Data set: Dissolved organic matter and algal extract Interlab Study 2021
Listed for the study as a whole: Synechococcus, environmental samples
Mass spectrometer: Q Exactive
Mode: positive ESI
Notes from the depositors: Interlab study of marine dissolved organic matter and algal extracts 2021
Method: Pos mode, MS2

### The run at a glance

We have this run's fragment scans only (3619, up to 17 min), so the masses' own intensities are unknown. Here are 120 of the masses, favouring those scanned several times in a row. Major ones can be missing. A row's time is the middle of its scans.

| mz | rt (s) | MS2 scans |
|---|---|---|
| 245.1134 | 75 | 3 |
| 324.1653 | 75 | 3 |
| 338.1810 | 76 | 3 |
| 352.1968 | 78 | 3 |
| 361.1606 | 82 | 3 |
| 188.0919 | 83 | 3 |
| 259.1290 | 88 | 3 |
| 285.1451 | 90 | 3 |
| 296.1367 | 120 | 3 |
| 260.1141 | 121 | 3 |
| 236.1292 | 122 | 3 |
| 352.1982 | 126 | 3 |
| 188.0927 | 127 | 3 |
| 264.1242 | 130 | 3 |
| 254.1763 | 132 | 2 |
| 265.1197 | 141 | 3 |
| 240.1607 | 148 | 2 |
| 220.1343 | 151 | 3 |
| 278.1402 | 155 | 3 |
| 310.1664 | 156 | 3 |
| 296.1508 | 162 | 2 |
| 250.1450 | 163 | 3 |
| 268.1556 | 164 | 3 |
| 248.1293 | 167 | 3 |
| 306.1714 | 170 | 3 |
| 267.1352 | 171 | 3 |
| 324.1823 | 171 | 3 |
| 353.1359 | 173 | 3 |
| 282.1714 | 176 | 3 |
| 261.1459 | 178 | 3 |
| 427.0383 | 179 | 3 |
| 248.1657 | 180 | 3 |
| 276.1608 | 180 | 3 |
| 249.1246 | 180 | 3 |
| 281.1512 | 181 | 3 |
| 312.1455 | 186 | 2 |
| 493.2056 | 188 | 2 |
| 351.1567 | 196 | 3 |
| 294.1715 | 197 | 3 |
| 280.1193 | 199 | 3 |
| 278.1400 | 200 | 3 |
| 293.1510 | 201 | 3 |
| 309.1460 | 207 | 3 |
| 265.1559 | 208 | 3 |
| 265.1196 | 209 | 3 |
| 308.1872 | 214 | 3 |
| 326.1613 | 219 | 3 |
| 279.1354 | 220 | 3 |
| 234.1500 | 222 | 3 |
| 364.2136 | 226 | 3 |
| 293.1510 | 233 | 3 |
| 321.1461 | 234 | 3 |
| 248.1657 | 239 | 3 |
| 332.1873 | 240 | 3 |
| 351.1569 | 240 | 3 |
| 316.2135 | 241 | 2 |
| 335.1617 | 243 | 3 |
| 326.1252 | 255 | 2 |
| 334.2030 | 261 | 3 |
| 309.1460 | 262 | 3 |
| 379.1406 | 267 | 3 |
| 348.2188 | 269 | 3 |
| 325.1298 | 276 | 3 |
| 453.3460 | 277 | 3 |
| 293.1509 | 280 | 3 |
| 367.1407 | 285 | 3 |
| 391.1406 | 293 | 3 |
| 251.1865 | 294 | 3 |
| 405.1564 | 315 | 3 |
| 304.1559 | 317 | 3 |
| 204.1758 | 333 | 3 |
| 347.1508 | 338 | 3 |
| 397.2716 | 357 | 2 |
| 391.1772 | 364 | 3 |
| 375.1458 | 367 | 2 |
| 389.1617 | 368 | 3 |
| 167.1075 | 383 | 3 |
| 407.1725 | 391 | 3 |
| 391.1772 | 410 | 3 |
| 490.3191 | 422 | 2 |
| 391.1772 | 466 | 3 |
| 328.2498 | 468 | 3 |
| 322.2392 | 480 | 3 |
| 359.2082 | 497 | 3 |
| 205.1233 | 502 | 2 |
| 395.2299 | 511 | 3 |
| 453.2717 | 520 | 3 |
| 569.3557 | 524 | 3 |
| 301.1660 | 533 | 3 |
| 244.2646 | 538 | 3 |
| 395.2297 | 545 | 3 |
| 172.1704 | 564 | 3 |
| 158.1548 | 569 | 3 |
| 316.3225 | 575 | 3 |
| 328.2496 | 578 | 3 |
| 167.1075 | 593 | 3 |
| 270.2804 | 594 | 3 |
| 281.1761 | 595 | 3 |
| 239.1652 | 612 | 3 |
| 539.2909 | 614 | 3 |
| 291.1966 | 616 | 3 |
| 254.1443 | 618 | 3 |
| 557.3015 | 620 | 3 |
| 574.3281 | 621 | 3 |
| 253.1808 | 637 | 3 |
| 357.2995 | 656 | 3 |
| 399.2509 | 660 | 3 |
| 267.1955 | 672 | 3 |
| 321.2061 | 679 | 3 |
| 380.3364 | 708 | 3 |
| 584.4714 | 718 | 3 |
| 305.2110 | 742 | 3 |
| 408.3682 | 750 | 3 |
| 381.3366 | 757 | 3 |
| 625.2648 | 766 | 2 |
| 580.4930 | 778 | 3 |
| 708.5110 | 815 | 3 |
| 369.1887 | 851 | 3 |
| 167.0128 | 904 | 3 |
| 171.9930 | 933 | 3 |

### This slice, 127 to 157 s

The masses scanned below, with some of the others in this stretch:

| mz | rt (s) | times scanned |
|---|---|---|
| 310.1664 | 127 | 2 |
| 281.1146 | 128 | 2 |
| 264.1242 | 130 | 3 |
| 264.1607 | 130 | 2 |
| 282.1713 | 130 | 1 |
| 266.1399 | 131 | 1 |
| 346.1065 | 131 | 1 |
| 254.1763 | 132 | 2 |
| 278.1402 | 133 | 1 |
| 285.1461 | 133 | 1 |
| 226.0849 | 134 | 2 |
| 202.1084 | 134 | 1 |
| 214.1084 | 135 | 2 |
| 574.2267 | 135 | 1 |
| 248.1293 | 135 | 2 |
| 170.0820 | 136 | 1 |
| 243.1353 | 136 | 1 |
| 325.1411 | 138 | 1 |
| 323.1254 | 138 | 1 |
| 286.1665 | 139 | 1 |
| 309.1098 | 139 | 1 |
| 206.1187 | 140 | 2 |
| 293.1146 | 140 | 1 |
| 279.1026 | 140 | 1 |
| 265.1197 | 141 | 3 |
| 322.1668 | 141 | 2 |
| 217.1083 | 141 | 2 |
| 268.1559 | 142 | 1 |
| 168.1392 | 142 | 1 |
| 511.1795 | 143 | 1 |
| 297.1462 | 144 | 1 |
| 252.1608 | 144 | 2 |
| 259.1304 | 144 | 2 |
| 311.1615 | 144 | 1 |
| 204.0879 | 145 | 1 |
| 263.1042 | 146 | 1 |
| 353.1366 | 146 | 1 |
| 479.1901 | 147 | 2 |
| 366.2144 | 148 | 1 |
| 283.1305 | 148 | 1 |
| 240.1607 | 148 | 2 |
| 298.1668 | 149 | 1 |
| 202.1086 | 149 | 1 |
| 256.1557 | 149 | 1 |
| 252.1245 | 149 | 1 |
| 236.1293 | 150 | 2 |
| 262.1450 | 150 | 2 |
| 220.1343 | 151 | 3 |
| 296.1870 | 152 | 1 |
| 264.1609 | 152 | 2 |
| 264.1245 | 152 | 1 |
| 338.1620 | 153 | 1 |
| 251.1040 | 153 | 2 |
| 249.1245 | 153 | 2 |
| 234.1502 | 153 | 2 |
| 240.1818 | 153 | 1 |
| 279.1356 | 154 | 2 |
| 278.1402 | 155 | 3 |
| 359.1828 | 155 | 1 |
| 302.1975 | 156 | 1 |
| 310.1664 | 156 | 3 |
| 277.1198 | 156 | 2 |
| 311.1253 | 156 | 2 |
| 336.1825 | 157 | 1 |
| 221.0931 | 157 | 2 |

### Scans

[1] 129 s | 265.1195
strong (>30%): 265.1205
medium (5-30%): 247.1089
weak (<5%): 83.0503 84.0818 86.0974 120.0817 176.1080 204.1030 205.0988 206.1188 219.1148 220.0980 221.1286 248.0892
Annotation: Composition C13H17N2O4+; not identified further. (p = 0.93).
Peak formulas, by exact mass: 83.0503 = C5H7O+ | 84.0818 = C5H10N+ | 86.0974 = C5H12N+ | 120.0817 = C8H10N+ | 176.1080 = C11H14NO+ (loss of C2H3NO3) | 204.1030 = C12H14NO2+ (loss of CH3NO2) | 205.0988 = C11H13N2O2+ (loss of C2H4O2) | 206.1188 = C12H16NO2+ (loss of CHNO2) | 219.1148 = C12H15N2O2+ (loss of CH2O2) | 220.0980 = C12H14NO3+ (loss of CH3NO) | 221.1286 = C12H17N2O2+ (loss of CO2) | 247.1089 = C13H15N2O3+ (loss of H2O) | 265.1205 = C13H17N2O4+ (precursor)

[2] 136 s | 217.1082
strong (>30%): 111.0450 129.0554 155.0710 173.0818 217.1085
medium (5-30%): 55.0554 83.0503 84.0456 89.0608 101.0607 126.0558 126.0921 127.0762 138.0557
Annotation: [M+H]+ of C10H16O5; a weak lead is Lactone G (AA-DEG), O=C1CCCCC(=O)OCCOCCO1 or something close to it. (p = 0.60).
Candidates for C10H16O5 [M+H]+, with the chance of each: Lactone G (AA-DEG), O=C1CCCCC(=O)OCCOCCO1: 0.35 | none of these: 0.65
Peak formulas, by exact mass: 55.0554 = C4H7+ | 83.0503 = C5H7O+ | 89.0608 = C4H9O2+ | 101.0607 = C5H9O2+ | 111.0450 = C6H7O2+ | 127.0762 = C7H11O2+ (loss of C3H6O3) | 129.0554 = C6H9O3+ (loss of C4H8O2) | 155.0710 = C8H11O3+ (loss of C2H6O2) | 173.0818 = C8H13O4+ (loss of C2H4O) | 217.1085 = C10H17O5+ (precursor)

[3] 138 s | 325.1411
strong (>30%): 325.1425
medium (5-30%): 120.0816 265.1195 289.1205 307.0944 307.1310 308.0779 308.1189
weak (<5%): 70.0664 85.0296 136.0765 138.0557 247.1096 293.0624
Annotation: Composition C15H21N2O6+; not identified further. (p = 0.94).
Candidates for C15H20N2O6 [M+H]+, with the chance of each: Quinoxalinedione + 2Methyl +, Cc1cc2[nH]c(=O)c(=O)n(CC(O)C(O)C(O)CO)c2cc1C: 0.10 | none of these: 0.90
Peak formulas, by exact mass: 70.0664 = C4H8N+ | 85.0296 = C4H5O2+ | 120.0816 = C8H10N+ | 136.0765 = C8H10NO+ | 138.0557 = C7H8NO2+ | 247.1096 = C13H15N2O3+ (loss of C2H6O3) | 265.1195 = C13H17N2O4+ (loss of C2H4O2) | 289.1205 = C15H17N2O4+ (loss of 2 H2O) | 307.1310 = C15H19N2O5+ (loss of H2O) | 325.1425 = C15H21N2O6+ (precursor)

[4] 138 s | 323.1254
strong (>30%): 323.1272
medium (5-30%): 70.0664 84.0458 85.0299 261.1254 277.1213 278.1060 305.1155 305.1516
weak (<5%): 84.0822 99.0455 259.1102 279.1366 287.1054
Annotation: Ion formula probably C15H19N2O6+. (p = 0.79).
Peak formulas, by exact mass: 70.0664 = C4H8N+ | 84.0458 = C4H6NO+ | 84.0822 = C5H10N+ | 85.0299 = C4H5O2+ | 99.0455 = C5H7O2+ | 259.1102 = C14H15N2O3+ (loss of CH2O2 + H2O) | 261.1254 = C14H17N2O3+ (loss of CH2O3) | 277.1213 = C14H17N2O4+ (loss of CH2O2) | 279.1366 = C14H19N2O4+ (loss of CO2) | 287.1054 = C15H15N2O4+ (loss of 2 H2O) | 305.1155 = C15H17N2O5+ (loss of H2O) | 323.1272 = C15H19N2O6+ (precursor)

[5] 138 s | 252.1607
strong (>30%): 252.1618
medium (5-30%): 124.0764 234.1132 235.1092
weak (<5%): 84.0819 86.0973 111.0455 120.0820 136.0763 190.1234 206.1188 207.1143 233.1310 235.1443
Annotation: Likely formula C14H21NO3 ([M+H]+, ion C14H22NO3+). (p = 0.75).
Peak formulas, by exact mass: 84.0819 = C5H10N+ | 86.0973 = C5H12N+ | 111.0455 = C6H7O2+ | 120.0820 = C8H10N+ | 124.0764 = C7H10NO+ | 136.0763 = C8H10NO+ | 190.1234 = C12H16NO+ (loss of C2H6O2) | 206.1188 = C12H16NO2+ (loss of C2H6O) | 252.1618 = C14H22NO3+ (precursor)

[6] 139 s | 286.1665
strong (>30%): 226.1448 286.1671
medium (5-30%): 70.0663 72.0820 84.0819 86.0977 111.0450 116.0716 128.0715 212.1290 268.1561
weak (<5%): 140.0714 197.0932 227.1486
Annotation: Composition C14H24NO5+; not identified further. (p = 0.99).
Peak formulas, by exact mass: 70.0663 = C4H8N+ | 72.0820 = C4H10N+ | 84.0819 = C5H10N+ | 86.0977 = C5H12N+ | 111.0450 = C6H7O2+ | 116.0716 = C5H10NO2+ | 128.0715 = C6H10NO2+ | 140.0714 = C7H10NO2+ | 212.1290 = C11H18NO3+ (loss of C3H6O2) | 226.1448 = C12H20NO3+ (loss of C2H4O2) | 268.1561 = C14H22NO4+ (loss of H2O) | 286.1671 = C14H24NO5+ (precursor)

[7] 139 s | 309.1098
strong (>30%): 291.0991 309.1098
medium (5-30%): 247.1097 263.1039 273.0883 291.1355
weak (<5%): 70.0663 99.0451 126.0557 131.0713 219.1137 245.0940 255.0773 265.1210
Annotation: Likely formula C14H16N2O6 ([M+H]+, ion C14H17N2O6+). (p = 0.78).
Peak formulas, by exact mass: 70.0663 = C4H8N+ | 99.0451 = C5H7O2+ | 126.0557 = C6H8NO2+ | 131.0713 = C6H11O3+ | 219.1137 = C12H15N2O2+ (loss of C2H2O4) | 245.0940 = C13H13N2O3+ (loss of CH2O2 + H2O) | 247.1097 = C13H15N2O3+ (loss of CH2O3) | 255.0773 = C14H11N2O3+ (loss of 3 H2O) | 263.1039 = C13H15N2O4+ (loss of CH2O2) | 265.1210 = C13H17N2O4+ (loss of CO2) | 273.0883 = C14H13N2O4+ (loss of 2 H2O) | 291.0991 = C14H15N2O5+ (loss of H2O) | 309.1098 = C14H17N2O6+ (precursor)

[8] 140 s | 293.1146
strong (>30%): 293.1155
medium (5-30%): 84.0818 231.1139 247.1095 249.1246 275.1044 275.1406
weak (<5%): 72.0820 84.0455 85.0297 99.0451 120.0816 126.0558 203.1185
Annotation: Composition C14H17N2O5+; not identified further. (p = 0.99).
Peak formulas, by exact mass: 72.0820 = C4H10N+ | 84.0455 = C4H6NO+ | 84.0818 = C5H10N+ | 85.0297 = C4H5O2+ | 99.0451 = C5H7O2+ | 120.0816 = C8H10N+ | 126.0558 = C6H8NO2+ | 203.1185 = C12H15N2O+ (loss of C2H2O4) | 231.1139 = C13H15N2O2+ (loss of CH2O3) | 247.1095 = C13H15N2O3+ (loss of CH2O2) | 249.1246 = C13H17N2O3+ (loss of CO2) | 275.1044 = C14H15N2O4+ (loss of H2O) | 293.1155 = C14H17N2O5+ (precursor)

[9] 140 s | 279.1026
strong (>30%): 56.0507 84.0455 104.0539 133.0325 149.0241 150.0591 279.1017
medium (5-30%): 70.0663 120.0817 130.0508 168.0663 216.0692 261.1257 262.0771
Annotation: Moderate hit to gamma-Glutamylmethionine, CSCCC(NC(=O)CCC(N)C(=O)O)C(=O)O; C10H18N2O5S as [M+H]+. The formula is firmer than the structure.
Peak formulas, by exact mass: 56.0507 = C3H6N+ | 84.0455 = C4H6NO+ | 104.0539 = C4H10NS+ | 130.0508 = C5H8NO3+ | 133.0325 = C5H9O2S+ | 150.0591 = C5H12NO2S+ | 168.0663 = C8H10NO3+ | 216.0692 = C9H14NO3S+ (loss of CH5NO2) | 262.0771 = C10H16NO5S+ (loss of NH3) | 279.1017 = C10H19N2O5S+ (precursor)

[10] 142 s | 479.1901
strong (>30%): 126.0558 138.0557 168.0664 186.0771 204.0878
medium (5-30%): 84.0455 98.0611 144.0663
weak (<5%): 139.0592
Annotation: Likely (NAG)(NAM)-None, CC(=O)NC1C(OC2C(CO)OC(O)C(NC(C)=O)C2OC(C)C(=O)O)OC(CO)C(O)C1O or a close isomer (C19H32N2O13, [M+H-H2O]+). (p = 0.82).
Candidates, with the chance of each: (NAG)(NAM)-None, CC(=O)NC1C(OC2C(CO)OC(O)C(NC(C)=O)C2OC(C)C(=O)O)OC(CO)C(O)C1O as [M+H-H2O]+: 0.48 | (NAG)(anNAM)-None, CC(=O)NC1C(OC2C3COC(O3)C(NC(C)=O)C2OC(C)C(=O)O)OC(CO)C(O)C1O as [M+H]+: 0.07 | beta-MurNAc-(1->4)-GlcpNAc, CC(=O)NC1C(O)OC(CO)C(OC2OC(CO)C(O)C(OC(C)C(=O)O)C2NC(C)=O)C1O as [M+H-H2O]+: 0.07 | CC(=O)NC1C(OC(=O)C(C)OC2C(O)C(CO)OC(O)C2NC(C)=O)OC(CO)C(O)C1O as [M+H-H2O]+: 0.03 | none of these: 0.35
Peak formulas, by exact mass: 84.0455 = C4H6NO+ | 98.0611 = C5H8NO+ | 126.0558 = C6H8NO2+ | 138.0557 = C7H8NO2+ | 144.0663 = C6H10NO3+ | 168.0664 = C8H10NO3+ | 186.0771 = C8H12NO4+ | 204.0878 = C8H14NO5+

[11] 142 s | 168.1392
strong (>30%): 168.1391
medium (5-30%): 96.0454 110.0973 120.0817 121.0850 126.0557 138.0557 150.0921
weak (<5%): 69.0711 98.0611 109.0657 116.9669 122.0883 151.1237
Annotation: Likely formula C10H17NO ([M+H]+, ion C10H18NO+).

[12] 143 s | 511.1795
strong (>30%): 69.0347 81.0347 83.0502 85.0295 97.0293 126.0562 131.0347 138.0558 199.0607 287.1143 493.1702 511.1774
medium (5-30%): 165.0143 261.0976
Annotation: Mass differences fit H2O to 493.1702. Formula candidates: C19H31N2O14+, score 0.80. If C19H31N2O14+: assigned product ions: 493.1702 C19H29N2O13+, 287.1143 C13H19O7+, 261.0976 C11H17O7+, 199.0607 C9H11O5+, 165.0143 C3H5N2O6+, 138.0558 C7H8NO2+, 131.0347 C5H7O4+, 126.0562 C6H8NO2+, 97.0293 C5H5O2+, 85.0295 C4H5O2+, 83.0502 C5H7O+, 81.0347 C5H5O+, 69.0347 C4H5O+. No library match.

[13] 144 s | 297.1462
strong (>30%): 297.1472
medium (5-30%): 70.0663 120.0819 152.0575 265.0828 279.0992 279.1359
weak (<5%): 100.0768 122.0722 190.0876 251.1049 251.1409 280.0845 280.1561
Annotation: Ion formula probably C14H21N2O5+. (p = 0.56).
Peak formulas, by exact mass: 70.0663 = C4H8N+ | 100.0768 = C5H10NO+ | 120.0819 = C8H10N+ | 190.0876 = C11H12NO2+ | 251.1049 = C12H15N2O4+ (loss of C2H6O) | 251.1409 = C13H19N2O3+ (loss of CH2O2) | 279.1359 = C14H19N2O4+ (loss of H2O) | 297.1472 = C14H21N2O5+ (precursor)

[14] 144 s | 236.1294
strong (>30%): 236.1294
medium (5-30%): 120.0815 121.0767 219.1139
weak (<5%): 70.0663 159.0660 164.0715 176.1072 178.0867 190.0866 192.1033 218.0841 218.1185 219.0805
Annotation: Composition C13H18NO3+; not identified further. (p = 0.98).
Peak formulas, by exact mass: 70.0663 = C4H8N+ | 120.0815 = C8H10N+ | 164.0715 = C9H10NO2+ (loss of C4H8O) | 176.1072 = C11H14NO+ (loss of C2H4O2) | 178.0867 = C10H12NO2+ (loss of C3H6O) | 190.0866 = C11H12NO2+ (loss of C2H6O) | 192.1033 = C11H14NO2+ (loss of C2H4O) | 218.1185 = C13H16NO2+ (loss of H2O) | 236.1294 = C13H18NO3+ (precursor)

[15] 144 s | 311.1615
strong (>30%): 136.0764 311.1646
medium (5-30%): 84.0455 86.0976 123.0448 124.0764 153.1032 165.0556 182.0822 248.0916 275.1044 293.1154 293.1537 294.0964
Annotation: Small ions: 153.1032 C8H13N2O+, 123.0448 C7H7O2+, 86.0976 C5H12N+, 84.0455 C4H6NO+. No confident formula. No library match.

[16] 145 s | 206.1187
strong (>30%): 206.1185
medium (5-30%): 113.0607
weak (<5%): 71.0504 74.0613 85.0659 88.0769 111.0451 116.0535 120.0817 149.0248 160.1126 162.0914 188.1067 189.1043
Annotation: Composition C12H16NO2+; not identified further. (p = 0.99).
Peak formulas, by exact mass: 71.0504 = C4H7O+ | 74.0613 = C3H8NO+ | 85.0659 = C5H9O+ | 88.0769 = C4H10NO+ | 111.0451 = C6H7O2+ (loss of C6H9N) | 113.0607 = C6H9O2+ (loss of C6H7N) | 120.0817 = C8H10N+ (loss of C4H6O2) | 160.1126 = C11H14N+ (loss of CH2O2) | 162.0914 = C10H12NO+ (loss of C2H4O) | 206.1185 = C12H16NO2+ (precursor)

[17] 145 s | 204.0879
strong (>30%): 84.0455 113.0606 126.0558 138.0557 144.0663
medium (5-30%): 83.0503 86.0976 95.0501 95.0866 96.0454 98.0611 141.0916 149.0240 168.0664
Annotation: Composition C8H14NO5+; not identified further. (p = 1.00).
Peak formulas, by exact mass: 83.0503 = C5H7O+ | 84.0455 = C4H6NO+ | 86.0976 = C5H12N+ | 95.0501 = C6H7O+ | 95.0866 = C7H11+ | 96.0454 = C5H6NO+ | 98.0611 = C5H8NO+ | 113.0606 = C6H9O2+ (loss of C2H5NO3) | 126.0558 = C6H8NO2+ (loss of C2H6O3) | 138.0557 = C7H8NO2+ | 144.0663 = C6H10NO3+ (loss of C2H4O2) | 168.0664 = C8H10NO3+ (loss of 2 H2O)

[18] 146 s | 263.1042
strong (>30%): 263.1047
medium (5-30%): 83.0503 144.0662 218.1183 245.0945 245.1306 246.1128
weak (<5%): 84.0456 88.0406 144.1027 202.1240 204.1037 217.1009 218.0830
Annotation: Ion formula probably C13H15N2O4+. (p = 0.84).
Peak formulas, by exact mass: 83.0503 = C5H7O+ | 84.0456 = C4H6NO+ | 88.0406 = C3H6NO2+ | 144.0662 = C6H10NO3+ | 204.1037 = C12H14NO2+ (loss of CHNO2) | 218.0830 = C12H12NO3+ (loss of CH3NO) | 245.0945 = C13H13N2O3+ (loss of H2O) | 263.1047 = C13H15N2O4+ (precursor)

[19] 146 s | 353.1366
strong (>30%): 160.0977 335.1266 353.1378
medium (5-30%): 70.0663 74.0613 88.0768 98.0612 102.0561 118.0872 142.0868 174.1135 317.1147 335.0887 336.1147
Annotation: Composition C16H21N2O7+; not identified further. (p = 0.98).
Peak formulas, by exact mass: 70.0663 = C4H8N+ | 74.0613 = C3H8NO+ | 88.0768 = C4H10NO+ | 98.0612 = C5H8NO+ | 102.0561 = C4H8NO2+ | 118.0872 = C5H12NO2+ | 142.0868 = C7H12NO2+ | 160.0977 = C7H14NO3+ | 174.1135 = C8H16NO3+ | 317.1147 = C16H17N2O5+ (loss of 2 H2O) | 335.1266 = C16H19N2O6+ (loss of H2O) | 353.1378 = C16H21N2O7+ (precursor)

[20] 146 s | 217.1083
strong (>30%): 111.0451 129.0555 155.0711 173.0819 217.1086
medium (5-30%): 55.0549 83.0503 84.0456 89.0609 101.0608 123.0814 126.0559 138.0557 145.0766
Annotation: Composition C10H17O5+; not identified further. (p = 0.91).
Candidates, with the chance of each: Lactone G (AA-DEG), O=C1CCCCC(=O)OCCOCCO1 as [M+H]+: 0.06 | bis(2-hydroxyethyl) hexanedioate, O=C(CCCCC(=O)OCCO)OCCO as [M+H-H2O]+: 0.05 | none of these: 0.89
Peak formulas, by exact mass: 55.0549 = C4H7+ | 83.0503 = C5H7O+ | 89.0609 = C4H9O2+ | 101.0608 = C5H9O2+ | 111.0451 = C6H7O2+ | 129.0555 = C6H9O3+ (loss of C4H8O2) | 155.0711 = C8H11O3+ (loss of C2H6O2) | 173.0819 = C8H13O4+ (loss of C2H4O) | 217.1086 = C10H17O5+ (precursor)

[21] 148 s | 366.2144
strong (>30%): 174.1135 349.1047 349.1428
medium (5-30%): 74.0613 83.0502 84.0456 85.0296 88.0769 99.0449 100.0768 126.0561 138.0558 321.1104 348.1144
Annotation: Likely formula C16H31NO8 ([M+H]+, ion C16H32NO8+). (p = 0.93).
Peak formulas, by exact mass: 74.0613 = C3H8NO+ | 83.0502 = C5H7O+ | 84.0456 = C4H6NO+ | 85.0296 = C4H5O2+ | 88.0769 = C4H10NO+ | 99.0449 = C5H7O2+ | 100.0768 = C5H10NO+ | 126.0561 = C6H8NO2+ | 138.0558 = C7H8NO2+ | 174.1135 = C8H16NO3+

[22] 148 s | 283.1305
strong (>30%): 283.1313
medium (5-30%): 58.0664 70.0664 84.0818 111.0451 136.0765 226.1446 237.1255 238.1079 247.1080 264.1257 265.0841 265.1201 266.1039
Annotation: Likely formula C13H18N2O5 ([M+H]+, ion C13H19N2O5+). (p = 0.75).
Peak formulas, by exact mass: 58.0664 = C3H8N+ | 70.0664 = C4H8N+ | 84.0818 = C5H10N+ | 111.0451 = C6H7O2+ | 136.0765 = C8H10NO+ | 237.1255 = C12H17N2O3+ (loss of CH2O2) | 238.1079 = C12H16NO4+ (loss of CH3NO) | 247.1080 = C13H15N2O3+ (loss of 2 H2O) | 265.1201 = C13H17N2O4+ (loss of H2O) | 266.1039 = C13H16NO5+ (loss of NH3) | 283.1313 = C13H19N2O5+ (precursor)

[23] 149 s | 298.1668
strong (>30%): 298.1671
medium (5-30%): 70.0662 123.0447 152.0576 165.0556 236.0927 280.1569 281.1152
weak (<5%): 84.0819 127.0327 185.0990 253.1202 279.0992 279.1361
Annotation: Ion formula probably C15H24NO5+. Another ion of the same compound would help confirm this. (p = 0.82).
Peak formulas, by exact mass: 70.0662 = C4H8N+ | 84.0819 = C5H10N+ | 123.0447 = C7H7O2+ | 165.0556 = C9H9O3+ | 236.0927 = C12H14NO4+ | 280.1569 = C15H22NO4+ (loss of H2O) | 298.1671 = C15H24NO5+ (precursor)

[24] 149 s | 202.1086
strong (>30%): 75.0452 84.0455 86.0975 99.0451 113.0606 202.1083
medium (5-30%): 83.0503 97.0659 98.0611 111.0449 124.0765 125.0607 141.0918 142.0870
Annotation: Composition C9H16NO4+; not identified further. (p = 0.99).
Peak formulas, by exact mass: 75.0452 = C3H7O2+ | 83.0503 = C5H7O+ | 84.0455 = C4H6NO+ | 86.0975 = C5H12N+ | 97.0659 = C6H9O+ | 98.0611 = C5H8NO+ | 99.0451 = C5H7O2+ | 111.0449 = C6H7O2+ (loss of C3H9NO2) | 113.0606 = C6H9O2+ (loss of C3H7NO2) | 124.0765 = C7H10NO+ (loss of C2H6O3) | 125.0607 = C7H9O2+ (loss of C2H7NO2) | 141.0918 = C8H13O2+ (loss of CH3NO2) | 142.0870 = C7H12NO2+ (loss of C2H4O2) | 202.1083 = C9H16NO4+ (precursor)

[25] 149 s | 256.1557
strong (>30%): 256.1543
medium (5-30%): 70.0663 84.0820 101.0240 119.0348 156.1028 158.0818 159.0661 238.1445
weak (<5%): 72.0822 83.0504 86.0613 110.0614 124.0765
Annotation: Ion formula probably C13H22NO4+. (p = 0.84).
Peak formulas, by exact mass: 70.0663 = C4H8N+ | 72.0822 = C4H10N+ | 83.0504 = C5H7O+ | 84.0820 = C5H10N+ | 86.0613 = C4H8NO+ | 101.0240 = C4H5O3+ | 110.0614 = C6H8NO+ | 119.0348 = C4H7O4+ | 124.0765 = C7H10NO+ | 156.1028 = C8H14NO2+ | 158.0818 = C7H12NO3+ (loss of C6H10O) | 159.0661 = C7H11O4+ (loss of C6H11N) | 238.1445 = C13H20NO3+ (loss of H2O) | 256.1543 = C13H22NO4+ (precursor)

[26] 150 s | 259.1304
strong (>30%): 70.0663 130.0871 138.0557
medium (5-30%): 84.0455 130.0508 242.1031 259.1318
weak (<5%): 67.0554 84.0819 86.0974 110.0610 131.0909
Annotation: Likely formula C11H18N2O5 ([M+H]+, ion C11H19N2O5+). (p = 0.95).
Candidates for C11H18N2O5 [M+H]+, with the chance of each: COC(=O)C1CCCN1C(=O)CCC(N)C(=O)O (in silico): 0.14 | none of these: 0.86
Peak formulas, by exact mass: 67.0554 = C5H7+ | 70.0663 = C4H8N+ | 84.0455 = C4H6NO+ | 84.0819 = C5H10N+ | 86.0974 = C5H12N+ | 110.0610 = C6H8NO+ | 130.0508 = C5H8NO3+ | 130.0871 = C6H12NO2+ | 138.0557 = C7H8NO2+ | 242.1031 = C11H16NO5+ (loss of NH3) | 259.1318 = C11H19N2O5+ (precursor)

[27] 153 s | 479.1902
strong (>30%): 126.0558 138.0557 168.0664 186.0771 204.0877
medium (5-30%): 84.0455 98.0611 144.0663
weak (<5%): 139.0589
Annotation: Likely (NAG)(NAM)-None, CC(=O)NC1C(OC2C(CO)OC(O)C(NC(C)=O)C2OC(C)C(=O)O)OC(CO)C(O)C1O or a close isomer (C19H32N2O13, [M+H-H2O]+). (p = 0.81).
Candidates, with the chance of each: (NAG)(NAM)-None, CC(=O)NC1C(OC2C(CO)OC(O)C(NC(C)=O)C2OC(C)C(=O)O)OC(CO)C(O)C1O as [M+H-H2O]+: 0.48 | (NAG)(anNAM)-None, CC(=O)NC1C(OC2C3COC(O3)C(NC(C)=O)C2OC(C)C(=O)O)OC(CO)C(O)C1O as [M+H]+: 0.07 | beta-MurNAc-(1->4)-GlcpNAc, CC(=O)NC1C(O)OC(CO)C(OC2OC(CO)C(O)C(OC(C)C(=O)O)C2NC(C)=O)C1O as [M+H-H2O]+: 0.07 | CC(=O)NC1C(OC(=O)C(C)OC2C(O)C(CO)OC(O)C2NC(C)=O)OC(CO)C(O)C1O as [M+H-H2O]+: 0.03 | none of these: 0.35
Peak formulas, by exact mass: 84.0455 = C4H6NO+ | 98.0611 = C5H8NO+ | 126.0558 = C6H8NO2+ | 138.0557 = C7H8NO2+ | 144.0663 = C6H10NO3+ | 168.0664 = C8H10NO3+ | 186.0771 = C8H12NO4+ | 204.0877 = C8H14NO5+

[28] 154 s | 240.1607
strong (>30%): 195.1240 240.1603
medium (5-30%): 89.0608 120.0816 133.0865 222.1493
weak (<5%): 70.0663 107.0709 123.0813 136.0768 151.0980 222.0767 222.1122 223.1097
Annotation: Likely formula C13H21NO3 ([M+H]+, ion C13H22NO3+). (p = 0.84).
Peak formulas, by exact mass: 70.0663 = C4H8N+ | 107.0709 = C4H11O3+ | 120.0816 = C8H10N+ | 136.0768 = C8H10NO+ | 222.1493 = C13H20NO2+ (loss of H2O) | 240.1603 = C13H22NO3+ (precursor)

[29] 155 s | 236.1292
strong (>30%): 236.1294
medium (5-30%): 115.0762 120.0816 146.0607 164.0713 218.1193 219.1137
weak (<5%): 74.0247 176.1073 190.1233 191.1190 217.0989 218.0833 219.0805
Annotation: Composition C13H18NO3+; not identified further. (p = 1.00).
Peak formulas, by exact mass: 74.0247 = C2H4NO2+ | 115.0762 = C6H11O2+ | 120.0816 = C8H10N+ | 146.0607 = C9H8NO+ (loss of C4H10O2) | 164.0713 = C9H10NO2+ (loss of C4H8O) | 176.1073 = C11H14NO+ (loss of C2H4O2) | 190.1233 = C12H16NO+ (loss of CH2O2) | 218.1193 = C13H16NO2+ (loss of H2O) | 236.1294 = C13H18NO3+ (precursor)

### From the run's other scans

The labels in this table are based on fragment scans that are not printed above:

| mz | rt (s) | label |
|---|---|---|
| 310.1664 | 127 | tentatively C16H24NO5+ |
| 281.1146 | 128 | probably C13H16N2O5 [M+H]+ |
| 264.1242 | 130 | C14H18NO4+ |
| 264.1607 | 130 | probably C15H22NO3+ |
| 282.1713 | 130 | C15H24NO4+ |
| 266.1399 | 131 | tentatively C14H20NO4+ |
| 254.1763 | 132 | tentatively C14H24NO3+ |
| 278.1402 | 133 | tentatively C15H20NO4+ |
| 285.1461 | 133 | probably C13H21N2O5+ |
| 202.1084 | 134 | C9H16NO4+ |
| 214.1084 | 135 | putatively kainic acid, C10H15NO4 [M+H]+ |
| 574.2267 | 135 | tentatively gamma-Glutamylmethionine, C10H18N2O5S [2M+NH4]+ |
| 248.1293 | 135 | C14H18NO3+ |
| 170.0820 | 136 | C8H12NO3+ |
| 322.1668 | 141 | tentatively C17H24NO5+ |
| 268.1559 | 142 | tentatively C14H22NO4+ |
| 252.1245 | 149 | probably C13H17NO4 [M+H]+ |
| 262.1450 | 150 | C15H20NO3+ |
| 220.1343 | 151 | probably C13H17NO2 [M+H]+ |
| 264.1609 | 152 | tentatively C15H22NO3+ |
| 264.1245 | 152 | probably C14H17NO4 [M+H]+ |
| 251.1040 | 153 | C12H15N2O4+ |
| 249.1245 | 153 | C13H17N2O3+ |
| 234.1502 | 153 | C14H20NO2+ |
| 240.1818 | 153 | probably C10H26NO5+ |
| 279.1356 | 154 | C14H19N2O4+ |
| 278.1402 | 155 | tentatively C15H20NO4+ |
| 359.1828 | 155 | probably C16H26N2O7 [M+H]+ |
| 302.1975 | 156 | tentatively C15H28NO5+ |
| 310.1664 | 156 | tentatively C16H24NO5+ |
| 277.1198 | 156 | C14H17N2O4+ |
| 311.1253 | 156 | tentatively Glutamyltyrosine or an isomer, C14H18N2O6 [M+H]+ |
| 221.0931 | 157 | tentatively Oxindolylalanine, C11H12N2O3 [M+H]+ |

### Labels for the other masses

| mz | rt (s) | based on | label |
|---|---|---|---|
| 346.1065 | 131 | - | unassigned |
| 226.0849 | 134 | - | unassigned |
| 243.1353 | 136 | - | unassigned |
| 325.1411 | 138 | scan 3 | C15H21N2O6+ |
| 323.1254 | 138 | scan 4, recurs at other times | tentatively C15H19N2O6+ (perhaps background, or a peak's tail) |
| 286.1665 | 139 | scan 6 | C14H24NO5+ |
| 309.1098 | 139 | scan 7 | probably C14H16N2O6 [M+H]+ |
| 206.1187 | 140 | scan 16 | C12H16NO2+ |
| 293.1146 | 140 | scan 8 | C14H17N2O5+ |
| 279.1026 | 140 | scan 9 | tentatively gamma-Glutamylmethionine or an isomer, C10H18N2O5S [M+H]+ |
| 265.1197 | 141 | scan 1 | C13H17N2O4+ |
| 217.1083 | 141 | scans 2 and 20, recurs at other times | tentatively Lactone G (AA-DEG) or an isomer, C10H16O5 [M+H]+, usually a lab contaminant (perhaps background, or a peak's tail) |
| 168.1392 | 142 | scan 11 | probably C10H17NO [M+H]+ |
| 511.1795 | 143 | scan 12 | unassigned |
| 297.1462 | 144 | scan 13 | tentatively C14H21N2O5+ |
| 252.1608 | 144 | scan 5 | probably C14H21NO3 [M+H]+ |
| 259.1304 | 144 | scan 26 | probably C11H18N2O5 [M+H]+ |
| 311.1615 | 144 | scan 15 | unassigned |
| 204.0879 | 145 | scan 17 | C8H14NO5+ |
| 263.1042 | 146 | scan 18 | tentatively C13H15N2O4+ |
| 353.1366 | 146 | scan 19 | C16H21N2O7+ |
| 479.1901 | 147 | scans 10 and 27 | likely (NAG)(NAM)-None or an isomer, C19H32N2O13 [M+H-H2O]+ |
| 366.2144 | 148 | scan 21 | probably C16H31NO8 [M+H]+ |
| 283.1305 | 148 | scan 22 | probably C13H18N2O5 [M+H]+ |
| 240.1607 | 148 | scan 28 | probably C13H21NO3 [M+H]+ |
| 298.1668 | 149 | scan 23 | tentatively C15H24NO5+ |
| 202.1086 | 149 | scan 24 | C9H16NO4+ |
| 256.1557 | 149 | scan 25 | tentatively C13H22NO4+ |
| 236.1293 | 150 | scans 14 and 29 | C13H18NO3+ |
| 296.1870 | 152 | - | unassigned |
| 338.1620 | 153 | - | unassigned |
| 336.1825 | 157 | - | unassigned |